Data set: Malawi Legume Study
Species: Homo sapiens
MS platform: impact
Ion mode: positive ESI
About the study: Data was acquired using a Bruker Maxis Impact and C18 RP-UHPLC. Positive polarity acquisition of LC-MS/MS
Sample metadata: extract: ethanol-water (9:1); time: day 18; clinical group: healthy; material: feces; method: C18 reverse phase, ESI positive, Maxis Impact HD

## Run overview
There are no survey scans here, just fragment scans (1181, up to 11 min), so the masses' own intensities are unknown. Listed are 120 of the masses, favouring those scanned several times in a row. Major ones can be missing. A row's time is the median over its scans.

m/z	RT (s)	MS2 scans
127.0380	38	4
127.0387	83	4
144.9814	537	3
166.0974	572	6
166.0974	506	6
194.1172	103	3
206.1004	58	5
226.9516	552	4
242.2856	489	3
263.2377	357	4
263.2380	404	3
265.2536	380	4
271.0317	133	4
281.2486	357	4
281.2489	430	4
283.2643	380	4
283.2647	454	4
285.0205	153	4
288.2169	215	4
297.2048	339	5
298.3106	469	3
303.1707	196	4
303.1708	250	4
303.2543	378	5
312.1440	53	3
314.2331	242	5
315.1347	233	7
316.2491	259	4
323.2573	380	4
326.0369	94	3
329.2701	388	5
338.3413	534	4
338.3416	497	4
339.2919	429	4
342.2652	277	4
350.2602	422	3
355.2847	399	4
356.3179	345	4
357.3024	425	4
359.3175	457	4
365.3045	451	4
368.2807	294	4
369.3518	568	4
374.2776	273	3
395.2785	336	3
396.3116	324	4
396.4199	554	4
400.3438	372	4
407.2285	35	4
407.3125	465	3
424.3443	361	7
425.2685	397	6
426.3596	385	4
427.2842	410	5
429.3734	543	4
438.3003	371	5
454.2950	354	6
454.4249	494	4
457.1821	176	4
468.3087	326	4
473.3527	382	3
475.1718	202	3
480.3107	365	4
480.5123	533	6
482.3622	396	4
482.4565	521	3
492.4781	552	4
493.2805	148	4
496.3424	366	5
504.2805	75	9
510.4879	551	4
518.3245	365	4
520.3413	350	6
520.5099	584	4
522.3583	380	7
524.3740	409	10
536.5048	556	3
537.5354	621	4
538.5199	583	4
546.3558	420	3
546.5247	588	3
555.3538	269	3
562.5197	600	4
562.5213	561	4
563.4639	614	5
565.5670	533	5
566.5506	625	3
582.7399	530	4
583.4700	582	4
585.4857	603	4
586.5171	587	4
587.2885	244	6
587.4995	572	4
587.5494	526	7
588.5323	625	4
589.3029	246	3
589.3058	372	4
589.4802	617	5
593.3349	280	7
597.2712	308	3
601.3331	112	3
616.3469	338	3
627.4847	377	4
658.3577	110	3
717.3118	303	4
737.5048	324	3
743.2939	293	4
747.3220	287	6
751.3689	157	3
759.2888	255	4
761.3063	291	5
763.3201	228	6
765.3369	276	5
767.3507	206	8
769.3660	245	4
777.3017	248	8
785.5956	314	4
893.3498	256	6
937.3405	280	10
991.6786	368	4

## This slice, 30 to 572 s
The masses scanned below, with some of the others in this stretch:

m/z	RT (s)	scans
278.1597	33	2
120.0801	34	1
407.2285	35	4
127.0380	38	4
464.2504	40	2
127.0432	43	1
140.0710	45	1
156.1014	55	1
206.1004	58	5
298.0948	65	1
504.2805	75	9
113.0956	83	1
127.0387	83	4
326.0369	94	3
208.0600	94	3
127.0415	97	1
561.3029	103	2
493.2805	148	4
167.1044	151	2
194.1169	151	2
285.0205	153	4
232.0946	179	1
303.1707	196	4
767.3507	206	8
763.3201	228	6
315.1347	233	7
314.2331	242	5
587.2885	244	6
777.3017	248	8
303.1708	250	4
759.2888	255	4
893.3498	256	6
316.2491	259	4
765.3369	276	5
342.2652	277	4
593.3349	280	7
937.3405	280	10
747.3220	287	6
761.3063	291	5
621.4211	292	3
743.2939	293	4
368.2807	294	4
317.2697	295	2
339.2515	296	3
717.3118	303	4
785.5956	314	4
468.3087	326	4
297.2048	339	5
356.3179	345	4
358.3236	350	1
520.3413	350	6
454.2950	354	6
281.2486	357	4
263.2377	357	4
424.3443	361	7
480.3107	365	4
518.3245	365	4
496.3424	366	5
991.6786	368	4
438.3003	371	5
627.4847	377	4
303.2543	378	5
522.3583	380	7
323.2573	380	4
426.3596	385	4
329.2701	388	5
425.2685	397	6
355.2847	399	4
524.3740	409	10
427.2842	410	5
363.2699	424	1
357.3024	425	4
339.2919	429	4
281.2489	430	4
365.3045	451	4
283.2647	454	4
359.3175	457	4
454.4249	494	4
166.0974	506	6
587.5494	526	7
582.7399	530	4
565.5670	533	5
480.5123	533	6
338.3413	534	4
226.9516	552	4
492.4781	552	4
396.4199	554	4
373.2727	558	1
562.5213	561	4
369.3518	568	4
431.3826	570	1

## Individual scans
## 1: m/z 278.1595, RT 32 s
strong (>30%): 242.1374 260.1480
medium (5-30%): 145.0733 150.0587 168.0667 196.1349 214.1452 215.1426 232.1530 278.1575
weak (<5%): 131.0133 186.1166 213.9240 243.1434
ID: Best ion formula, uncertain: C12H24NO6+. Estimated probability 0.60.
Candidates for C12H23NO6 [M+H]+, with the chance of each: CC(C)CC(NC(C=O)C(O)C(O)C(C)O)C(=O)O (in silico) (0.14) | none of these (0.86)
Assigned peaks: 214.1452 = C11H20NO3+ | 232.1530 = C11H22NO4+ | 242.1374 = C12H20NO4+ | 260.1480 = C12H22NO5+ | 278.1575 = C12H24NO6+ precursor

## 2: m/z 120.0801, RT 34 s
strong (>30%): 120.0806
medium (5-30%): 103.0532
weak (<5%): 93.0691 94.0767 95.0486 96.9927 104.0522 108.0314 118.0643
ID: The ion is C8H10N+. A better scan would help confirm this. Estimated probability 0.96.
Assigned peaks: 93.0691 = C7H9+ | 103.0532 = C8H7+ | 120.0806 = C8H10N+ precursor

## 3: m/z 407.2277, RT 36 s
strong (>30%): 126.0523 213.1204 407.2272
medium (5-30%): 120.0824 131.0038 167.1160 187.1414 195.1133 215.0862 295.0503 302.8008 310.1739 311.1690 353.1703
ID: C20H31N4O5+; most likely C20H30N4O5 as [M+H]+. No structure assigned. A better scan would help confirm this. Estimated probability 0.74.
Candidates for C20H30N4O5 [M+H]+, with the chance of each: O=C(OC(=O)C1CCCN1C(=O)C1CCCN1)C1CCCN1C(=O)C1CCCN1 (0.09) | O=C(O)C1CCCN1C(=O)C1CCCN1C(=O)C1CCCN1C(=O)C1CCCN1 (in silico) (0.08) | none of these (0.83)
Assigned peaks: 195.1133 = C10H15N2O2+ | 213.1204 = C5H17N4O5+ | 215.0862 = C17H11+ | 310.1739 = C15H24N3O4+ | 311.1690 = C14H23N4O4+ | 407.2272 = C20H31N4O5+ precursor

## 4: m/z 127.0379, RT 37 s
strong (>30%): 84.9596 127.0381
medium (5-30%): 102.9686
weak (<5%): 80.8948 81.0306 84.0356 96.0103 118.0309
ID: Likely inorganic or metal-containing ion. Estimated probability 0.80.

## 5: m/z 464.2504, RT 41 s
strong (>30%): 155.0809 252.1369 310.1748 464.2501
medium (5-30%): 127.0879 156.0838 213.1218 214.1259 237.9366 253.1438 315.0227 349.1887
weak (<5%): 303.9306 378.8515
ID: Best ion formula, uncertain: C22H34N5O6+. Estimated probability 0.55.
Candidates for C22H33N5O6 [M+H]+, with the chance of each: NCC(=O)N1CCCC1C(=O)N1CCCC1C(=O)N1CCCC1C(=O)N1CCCC1C(=O)O (0.22) | none of these (0.78)
Assigned peaks: 155.0809 = C7H11N2O2+ | 310.1748 = C15H24N3O4+ | 349.1887 = C17H25N4O4+ | 464.2501 = C22H34N5O6+ precursor

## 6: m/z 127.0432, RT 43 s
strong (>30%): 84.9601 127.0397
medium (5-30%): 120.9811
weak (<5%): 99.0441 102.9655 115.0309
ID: Likely inorganic or metal-containing ion. A better scan would help confirm this. Estimated probability 0.66.

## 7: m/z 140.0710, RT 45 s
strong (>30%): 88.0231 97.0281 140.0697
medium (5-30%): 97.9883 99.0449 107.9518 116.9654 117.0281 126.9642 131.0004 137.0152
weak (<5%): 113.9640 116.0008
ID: Best ion formula, uncertain: C7H10NO2+.

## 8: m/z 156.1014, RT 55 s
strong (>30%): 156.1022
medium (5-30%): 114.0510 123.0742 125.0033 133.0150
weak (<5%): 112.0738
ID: Best ion formula, uncertain: C8H14NO2+. A better scan would help confirm this.

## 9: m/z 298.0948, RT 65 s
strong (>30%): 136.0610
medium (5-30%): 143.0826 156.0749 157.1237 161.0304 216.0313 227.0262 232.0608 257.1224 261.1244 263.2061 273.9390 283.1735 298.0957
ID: Tentatively 5'-methylthioadenosine, CSCC1OC(n2cnc3c(N)ncnc32)C(O)C1O (C11H15N5O3S, [M+H]+). A better scan would help confirm this. Estimated probability 0.54.
Candidates for C11H15N5O3S [M+H]+, with the chance of each: 5'-methylthioadenosine, CSCC1OC(n2cnc3c(N)ncnc32)C(O)C1O (0.54) | CSC1C(O)C(CO)OC1n1cnc2c(N)ncnc21 (0.10) | CC1(n2cnc3c(N)ncnc32)OC(CO)C(O)C1S (0.04) | none of these (0.32)
Assigned peaks: 136.0610 = C5H6N5+ | 143.0826 = C6H11N2O2+ | 298.0957 = C11H16N5O3S+ precursor

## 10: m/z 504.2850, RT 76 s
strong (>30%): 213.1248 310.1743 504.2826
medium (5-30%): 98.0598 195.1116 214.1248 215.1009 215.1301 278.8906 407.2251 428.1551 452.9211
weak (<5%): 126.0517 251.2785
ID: Best ion formula, uncertain: C25H38N5O6+. A better scan would help confirm this. Estimated probability 0.69.
Candidates for C25H37N5O6 [M+H]+, with the chance of each: O=C(O)C1CCCN1C(=O)C1CCCN1C(=O)C1CCCN1C(=O)C1CCCN1C(=O)C1CCCN1 (0.10) | none of these (0.90)
Assigned peaks: 98.0598 = C5H8NO+ | 213.1248 = C10H17N2O3+ | 215.1301 = C12H15N4+ | 504.2826 = C25H38N5O6+ precursor

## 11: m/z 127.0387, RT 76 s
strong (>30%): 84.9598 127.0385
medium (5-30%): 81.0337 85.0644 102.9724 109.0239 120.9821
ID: Best ion formula, uncertain: C6H7O3+.

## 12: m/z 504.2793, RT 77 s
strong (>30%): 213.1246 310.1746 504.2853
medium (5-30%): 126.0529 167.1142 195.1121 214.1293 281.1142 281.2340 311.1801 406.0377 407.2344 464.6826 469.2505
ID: Best ion formula, uncertain: C25H38N5O6+. A better scan would help confirm this.

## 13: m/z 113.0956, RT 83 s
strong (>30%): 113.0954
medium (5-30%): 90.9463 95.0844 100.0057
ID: Best ion formula, uncertain: C7H13O+. Estimated probability 0.52.
Candidates for C7H12O [M+H]+, with the chance of each: 2-methylcyclohexanone, CC1CCCCC1=O (0.26) | none of these (0.74)
Assigned peaks: 95.0844 = C7H11+ | 113.0954 = C7H13O+ precursor

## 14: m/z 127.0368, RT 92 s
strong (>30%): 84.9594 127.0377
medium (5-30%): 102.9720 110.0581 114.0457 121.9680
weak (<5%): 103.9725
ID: Likely inorganic or metal-containing ion. A better scan would help confirm this. Estimated probability 0.65.

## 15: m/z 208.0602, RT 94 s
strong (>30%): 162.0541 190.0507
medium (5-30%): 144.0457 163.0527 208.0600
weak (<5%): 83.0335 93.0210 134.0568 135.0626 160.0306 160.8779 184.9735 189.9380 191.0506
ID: C10H10NO4+; most likely C10H9NO4 as [M+H]+. No structure assigned. A better scan would help confirm this. Estimated probability 0.90.
Assigned peaks: 144.0457 = C9H6NO+ | 162.0541 = C9H8NO2+ | 190.0507 = C10H8NO3+ | 208.0600 = C10H10NO4+ precursor

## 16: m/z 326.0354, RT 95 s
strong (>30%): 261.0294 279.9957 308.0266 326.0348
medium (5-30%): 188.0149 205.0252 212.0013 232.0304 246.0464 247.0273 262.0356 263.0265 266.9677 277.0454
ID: Likely Urothion, CSc1c(C(O)CO)sc2nc3nc(N)[nH]c(=O)c3nc12 (C11H11N5O3S2, [M+H]+). A better scan would help confirm this. Estimated probability 0.74.
Candidates for C11H11N5O3S2 [M+H]+, with the chance of each: Urothion, CSc1c(C(O)CO)sc2nc3nc(N)[nH]c(=O)c3nc12 (0.74) | none of these (0.26)
Assigned peaks: 247.0273 = C10H7N4O2S+ | 279.9957 = C9H6N5O2S2+ | 308.0266 = C11H10N5O2S2+ | 326.0348 = C11H12N5O3S2+ precursor

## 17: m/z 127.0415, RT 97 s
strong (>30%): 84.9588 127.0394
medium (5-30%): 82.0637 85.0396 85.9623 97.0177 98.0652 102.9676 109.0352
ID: Likely inorganic or metal-containing ion. A better scan would help confirm this. Estimated probability 0.59.

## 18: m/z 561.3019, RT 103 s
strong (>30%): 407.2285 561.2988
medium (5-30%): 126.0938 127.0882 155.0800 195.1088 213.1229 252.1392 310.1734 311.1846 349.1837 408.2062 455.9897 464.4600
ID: Best ion formula, uncertain: C27H41N6O7+. A better scan would help confirm this. Estimated probability 0.67.
Candidates for C27H40N6O7 [M+H]+, with the chance of each: NCC(=O)N1CCCC1C(=O)N1CCCC1C(=O)N1CCCC1C(=O)N1CCCC1C(=O)N1CCCC1C(=O)O (0.30) | O=C(NCC(=O)N1CCCC1C(=O)N1CCCC1C(=O)N1CCCC1C(=O)N1CCCC1C(=O)O)C1CCCN1 (in silico) (0.04) | none of these (0.66)
Assigned peaks: 195.1088 = C5H15N4O4+ | 213.1229 = C10H17N2O3+ | 252.1392 = C17H18NO+ | 349.1837 = C12H25N6O6+ | 407.2285 = C20H31N4O5+ | 561.2988 = C27H41N6O7+ precursor

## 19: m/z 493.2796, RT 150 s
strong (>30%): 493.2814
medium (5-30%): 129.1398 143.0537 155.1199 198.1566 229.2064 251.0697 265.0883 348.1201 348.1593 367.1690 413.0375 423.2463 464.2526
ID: Best ion formula, uncertain: C28H37N4O4+. A better scan would help confirm this.

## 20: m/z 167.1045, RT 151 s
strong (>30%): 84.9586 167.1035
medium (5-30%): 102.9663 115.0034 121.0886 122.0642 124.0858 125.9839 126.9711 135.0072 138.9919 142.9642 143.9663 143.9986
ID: Likely inorganic or metal-containing ion. A better scan would help confirm this. Estimated probability 0.73.

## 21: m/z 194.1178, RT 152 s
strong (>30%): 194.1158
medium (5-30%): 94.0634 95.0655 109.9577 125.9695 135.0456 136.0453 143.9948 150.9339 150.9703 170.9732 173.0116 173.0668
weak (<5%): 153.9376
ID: Best ion formula, uncertain: C11H16NO2+.

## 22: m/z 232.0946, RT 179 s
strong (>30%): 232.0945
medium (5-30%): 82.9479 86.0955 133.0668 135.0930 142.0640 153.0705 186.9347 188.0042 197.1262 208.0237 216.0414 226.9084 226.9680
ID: The ion is C11H15NNaO3+. This ion alone may not settle the call.

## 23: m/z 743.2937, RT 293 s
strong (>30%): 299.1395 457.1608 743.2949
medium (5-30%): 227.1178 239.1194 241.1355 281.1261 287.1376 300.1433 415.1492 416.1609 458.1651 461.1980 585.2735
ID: Best ion formula, uncertain: C39H43N4O11+. Estimated probability 0.61.
Assigned peaks: 227.1178 = C14H15N2O+ | 239.1194 = C15H15N2O+ | 287.1376 = C16H19N2O3+ | 299.1395 = C17H19N2O3+ | 743.2949 = C39H43N4O11+ precursor

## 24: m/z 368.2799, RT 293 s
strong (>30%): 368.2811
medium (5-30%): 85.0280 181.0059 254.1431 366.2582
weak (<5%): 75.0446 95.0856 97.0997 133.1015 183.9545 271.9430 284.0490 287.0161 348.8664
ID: Best ion formula, uncertain: C21H38NO4+.

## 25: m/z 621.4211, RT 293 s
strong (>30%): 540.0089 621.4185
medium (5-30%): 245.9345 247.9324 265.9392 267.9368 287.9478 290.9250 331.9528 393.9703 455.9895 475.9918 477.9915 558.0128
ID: The ion is C30H62NaO11+. This ion alone may not settle the call. Some main peaks are unassigned, so the spectrum may be mixed.

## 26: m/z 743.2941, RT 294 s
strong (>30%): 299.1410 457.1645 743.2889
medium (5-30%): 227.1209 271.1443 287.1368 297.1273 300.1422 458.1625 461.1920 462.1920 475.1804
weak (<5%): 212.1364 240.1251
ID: Best ion formula, uncertain: C39H43N4O11+. Estimated probability 0.61.
Assigned peaks: 271.1443 = C16H19N2O2+ | 462.1920 = C27H28NO6+ | 475.1804 = C22H27N4O8+ | 743.2889 = C39H43N4O11+ precursor

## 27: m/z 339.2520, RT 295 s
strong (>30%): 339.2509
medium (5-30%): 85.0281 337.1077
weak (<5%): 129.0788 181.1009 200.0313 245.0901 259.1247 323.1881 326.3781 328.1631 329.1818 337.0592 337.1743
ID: Best ion formula, uncertain: C18H36NaO4+. A better scan would help confirm this.

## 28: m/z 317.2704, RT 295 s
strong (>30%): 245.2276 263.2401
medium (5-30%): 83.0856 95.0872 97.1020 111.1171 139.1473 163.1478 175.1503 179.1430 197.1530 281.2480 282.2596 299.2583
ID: The ion is C18H37O4+. A better scan would help confirm this.

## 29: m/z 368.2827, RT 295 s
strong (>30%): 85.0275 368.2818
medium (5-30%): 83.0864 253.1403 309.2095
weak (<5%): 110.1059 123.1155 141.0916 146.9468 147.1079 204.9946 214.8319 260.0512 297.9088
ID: Best ion formula, uncertain: C21H38NO4+.

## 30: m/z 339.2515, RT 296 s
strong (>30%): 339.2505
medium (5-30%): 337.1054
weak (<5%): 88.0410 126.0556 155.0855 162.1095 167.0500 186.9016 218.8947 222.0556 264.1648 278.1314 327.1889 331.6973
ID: Best ion formula, uncertain: C18H36NaO4+. A better scan would help confirm this.

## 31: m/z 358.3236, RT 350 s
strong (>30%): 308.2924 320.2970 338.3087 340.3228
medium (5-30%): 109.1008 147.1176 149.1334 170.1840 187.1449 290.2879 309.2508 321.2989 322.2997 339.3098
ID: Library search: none. No confident formula. Losses from the precursor: 2 H2O to 322.2997. Small ions: 149.1334 C11H17+, 147.1176 C11H15+.

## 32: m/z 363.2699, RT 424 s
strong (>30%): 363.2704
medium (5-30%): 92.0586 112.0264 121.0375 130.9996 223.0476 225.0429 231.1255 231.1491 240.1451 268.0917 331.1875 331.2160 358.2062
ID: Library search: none. No confident formula.

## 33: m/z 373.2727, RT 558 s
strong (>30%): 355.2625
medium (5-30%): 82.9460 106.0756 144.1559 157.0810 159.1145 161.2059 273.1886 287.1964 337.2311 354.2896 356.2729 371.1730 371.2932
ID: The ion is C24H37O3+. Estimated probability 0.98. Class: Steroids and steroid derivatives. A better scan would help confirm this.
Assigned peaks: 355.2625 = C24H35O2+

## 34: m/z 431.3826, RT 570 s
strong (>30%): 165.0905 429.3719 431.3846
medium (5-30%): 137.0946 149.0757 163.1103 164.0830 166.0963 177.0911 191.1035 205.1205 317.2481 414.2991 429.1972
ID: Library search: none. Candidate ion formulas, none certain: C24H51N2O4+, score 0.15.

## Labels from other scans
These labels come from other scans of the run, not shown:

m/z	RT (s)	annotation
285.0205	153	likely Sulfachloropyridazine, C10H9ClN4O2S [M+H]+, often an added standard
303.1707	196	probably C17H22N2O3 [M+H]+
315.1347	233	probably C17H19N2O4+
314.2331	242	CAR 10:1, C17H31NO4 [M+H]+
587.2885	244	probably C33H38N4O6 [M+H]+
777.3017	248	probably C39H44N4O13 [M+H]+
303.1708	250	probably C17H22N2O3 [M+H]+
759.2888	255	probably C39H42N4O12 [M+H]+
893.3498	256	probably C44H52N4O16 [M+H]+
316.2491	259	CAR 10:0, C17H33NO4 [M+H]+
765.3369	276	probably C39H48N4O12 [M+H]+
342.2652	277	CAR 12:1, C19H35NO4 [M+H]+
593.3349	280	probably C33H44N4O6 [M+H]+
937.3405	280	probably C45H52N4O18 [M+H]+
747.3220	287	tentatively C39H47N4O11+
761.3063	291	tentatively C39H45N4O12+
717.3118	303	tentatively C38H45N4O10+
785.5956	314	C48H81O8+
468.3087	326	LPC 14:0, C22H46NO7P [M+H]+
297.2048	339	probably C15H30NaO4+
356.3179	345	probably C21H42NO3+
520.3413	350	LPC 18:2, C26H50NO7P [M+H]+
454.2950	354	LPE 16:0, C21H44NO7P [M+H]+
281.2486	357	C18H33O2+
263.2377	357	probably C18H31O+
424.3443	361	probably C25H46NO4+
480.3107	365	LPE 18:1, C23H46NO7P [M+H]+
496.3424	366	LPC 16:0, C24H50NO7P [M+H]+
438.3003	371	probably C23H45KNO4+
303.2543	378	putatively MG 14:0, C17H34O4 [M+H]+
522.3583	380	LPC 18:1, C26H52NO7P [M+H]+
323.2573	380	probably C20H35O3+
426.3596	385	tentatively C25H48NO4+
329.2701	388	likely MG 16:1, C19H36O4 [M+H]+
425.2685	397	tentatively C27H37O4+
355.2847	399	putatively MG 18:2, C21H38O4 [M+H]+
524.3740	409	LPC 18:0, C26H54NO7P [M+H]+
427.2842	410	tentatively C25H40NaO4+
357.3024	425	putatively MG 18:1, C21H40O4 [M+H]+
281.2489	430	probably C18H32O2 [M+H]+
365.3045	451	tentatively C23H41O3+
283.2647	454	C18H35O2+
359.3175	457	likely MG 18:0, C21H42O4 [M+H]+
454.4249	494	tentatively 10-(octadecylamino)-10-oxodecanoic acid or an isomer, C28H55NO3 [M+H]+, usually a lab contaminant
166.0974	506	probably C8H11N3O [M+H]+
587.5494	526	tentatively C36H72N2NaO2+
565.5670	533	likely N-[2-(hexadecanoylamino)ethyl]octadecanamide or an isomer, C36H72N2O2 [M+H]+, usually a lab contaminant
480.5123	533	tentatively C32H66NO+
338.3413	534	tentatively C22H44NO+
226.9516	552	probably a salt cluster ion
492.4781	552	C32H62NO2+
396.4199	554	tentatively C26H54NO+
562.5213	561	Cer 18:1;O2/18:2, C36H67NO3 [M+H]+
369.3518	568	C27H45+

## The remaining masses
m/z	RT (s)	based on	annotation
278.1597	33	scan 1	tentatively C12H24NO6+
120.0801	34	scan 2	probably C8H10N+
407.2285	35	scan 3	probably C20H30N4O5 [M+H]+
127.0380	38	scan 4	probably an inorganic or metal-containing ion
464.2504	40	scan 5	tentatively C22H34N5O6+
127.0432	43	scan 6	probably an inorganic or metal-containing ion
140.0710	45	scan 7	tentatively C7H10NO2+
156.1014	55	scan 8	tentatively C8H14NO2+
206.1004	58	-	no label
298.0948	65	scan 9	tentatively 5'-methylthioadenosine, C11H15N5O3S [M+H]+
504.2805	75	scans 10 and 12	tentatively C25H38N5O6+
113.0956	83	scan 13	tentatively C7H13O+
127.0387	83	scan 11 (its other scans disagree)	tentatively C6H7O3+
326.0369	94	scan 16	likely Urothion, C11H11N5O3S2 [M+H]+
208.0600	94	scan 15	probably C10H9NO4 [M+H]+
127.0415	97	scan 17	probably an inorganic or metal-containing ion
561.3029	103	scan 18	tentatively C27H41N6O7+
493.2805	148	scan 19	tentatively C28H37N4O4+
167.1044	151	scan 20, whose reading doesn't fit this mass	no label
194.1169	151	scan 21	tentatively C11H16NO2+
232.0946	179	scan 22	probably C11H15NNaO3+
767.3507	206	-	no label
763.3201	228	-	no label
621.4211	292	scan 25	probably C30H62NaO11+ (the spectrum may be mixed)
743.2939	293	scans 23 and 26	tentatively C39H43N4O11+
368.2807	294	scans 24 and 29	tentatively C21H38NO4+
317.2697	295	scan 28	probably C18H37O4+
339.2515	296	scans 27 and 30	tentatively C18H36NaO4+
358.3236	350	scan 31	no label
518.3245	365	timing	probably [M+Na]+ of the molecule that gives 496.3424 (LPC 16:0)
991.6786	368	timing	probably [2M+H]+ of the molecule that gives 496.3424 (LPC 16:0)
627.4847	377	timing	probably [2M+Na]+ of the molecule that gives 303.2543 (putatively MG 14:0)
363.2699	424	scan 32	no label
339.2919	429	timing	probably [M+H-H2O]+ of the molecule that gives 357.3024 (putatively MG 18:1)
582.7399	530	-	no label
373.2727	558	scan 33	probably C24H37O3+
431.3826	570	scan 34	no label

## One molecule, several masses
- At 366 s, 3 masses probably come from one molecule, LPC 16:0 (C24H50NO7P): 496.3424 [M+H]+, 518.3245 [M+Na]+ and 991.6786 [2M+H]+.
- At 378 s, 2 masses probably come from one molecule, putatively MG 14:0 (C17H34O4): 303.2543 [M+H]+ and 627.4847 [2M+Na]+.
- At 425 s, 2 masses probably come from one molecule, putatively MG 18:1 (C21H40O4): 357.3024 [M+H]+ and 339.2919 [M+H-H2O]+.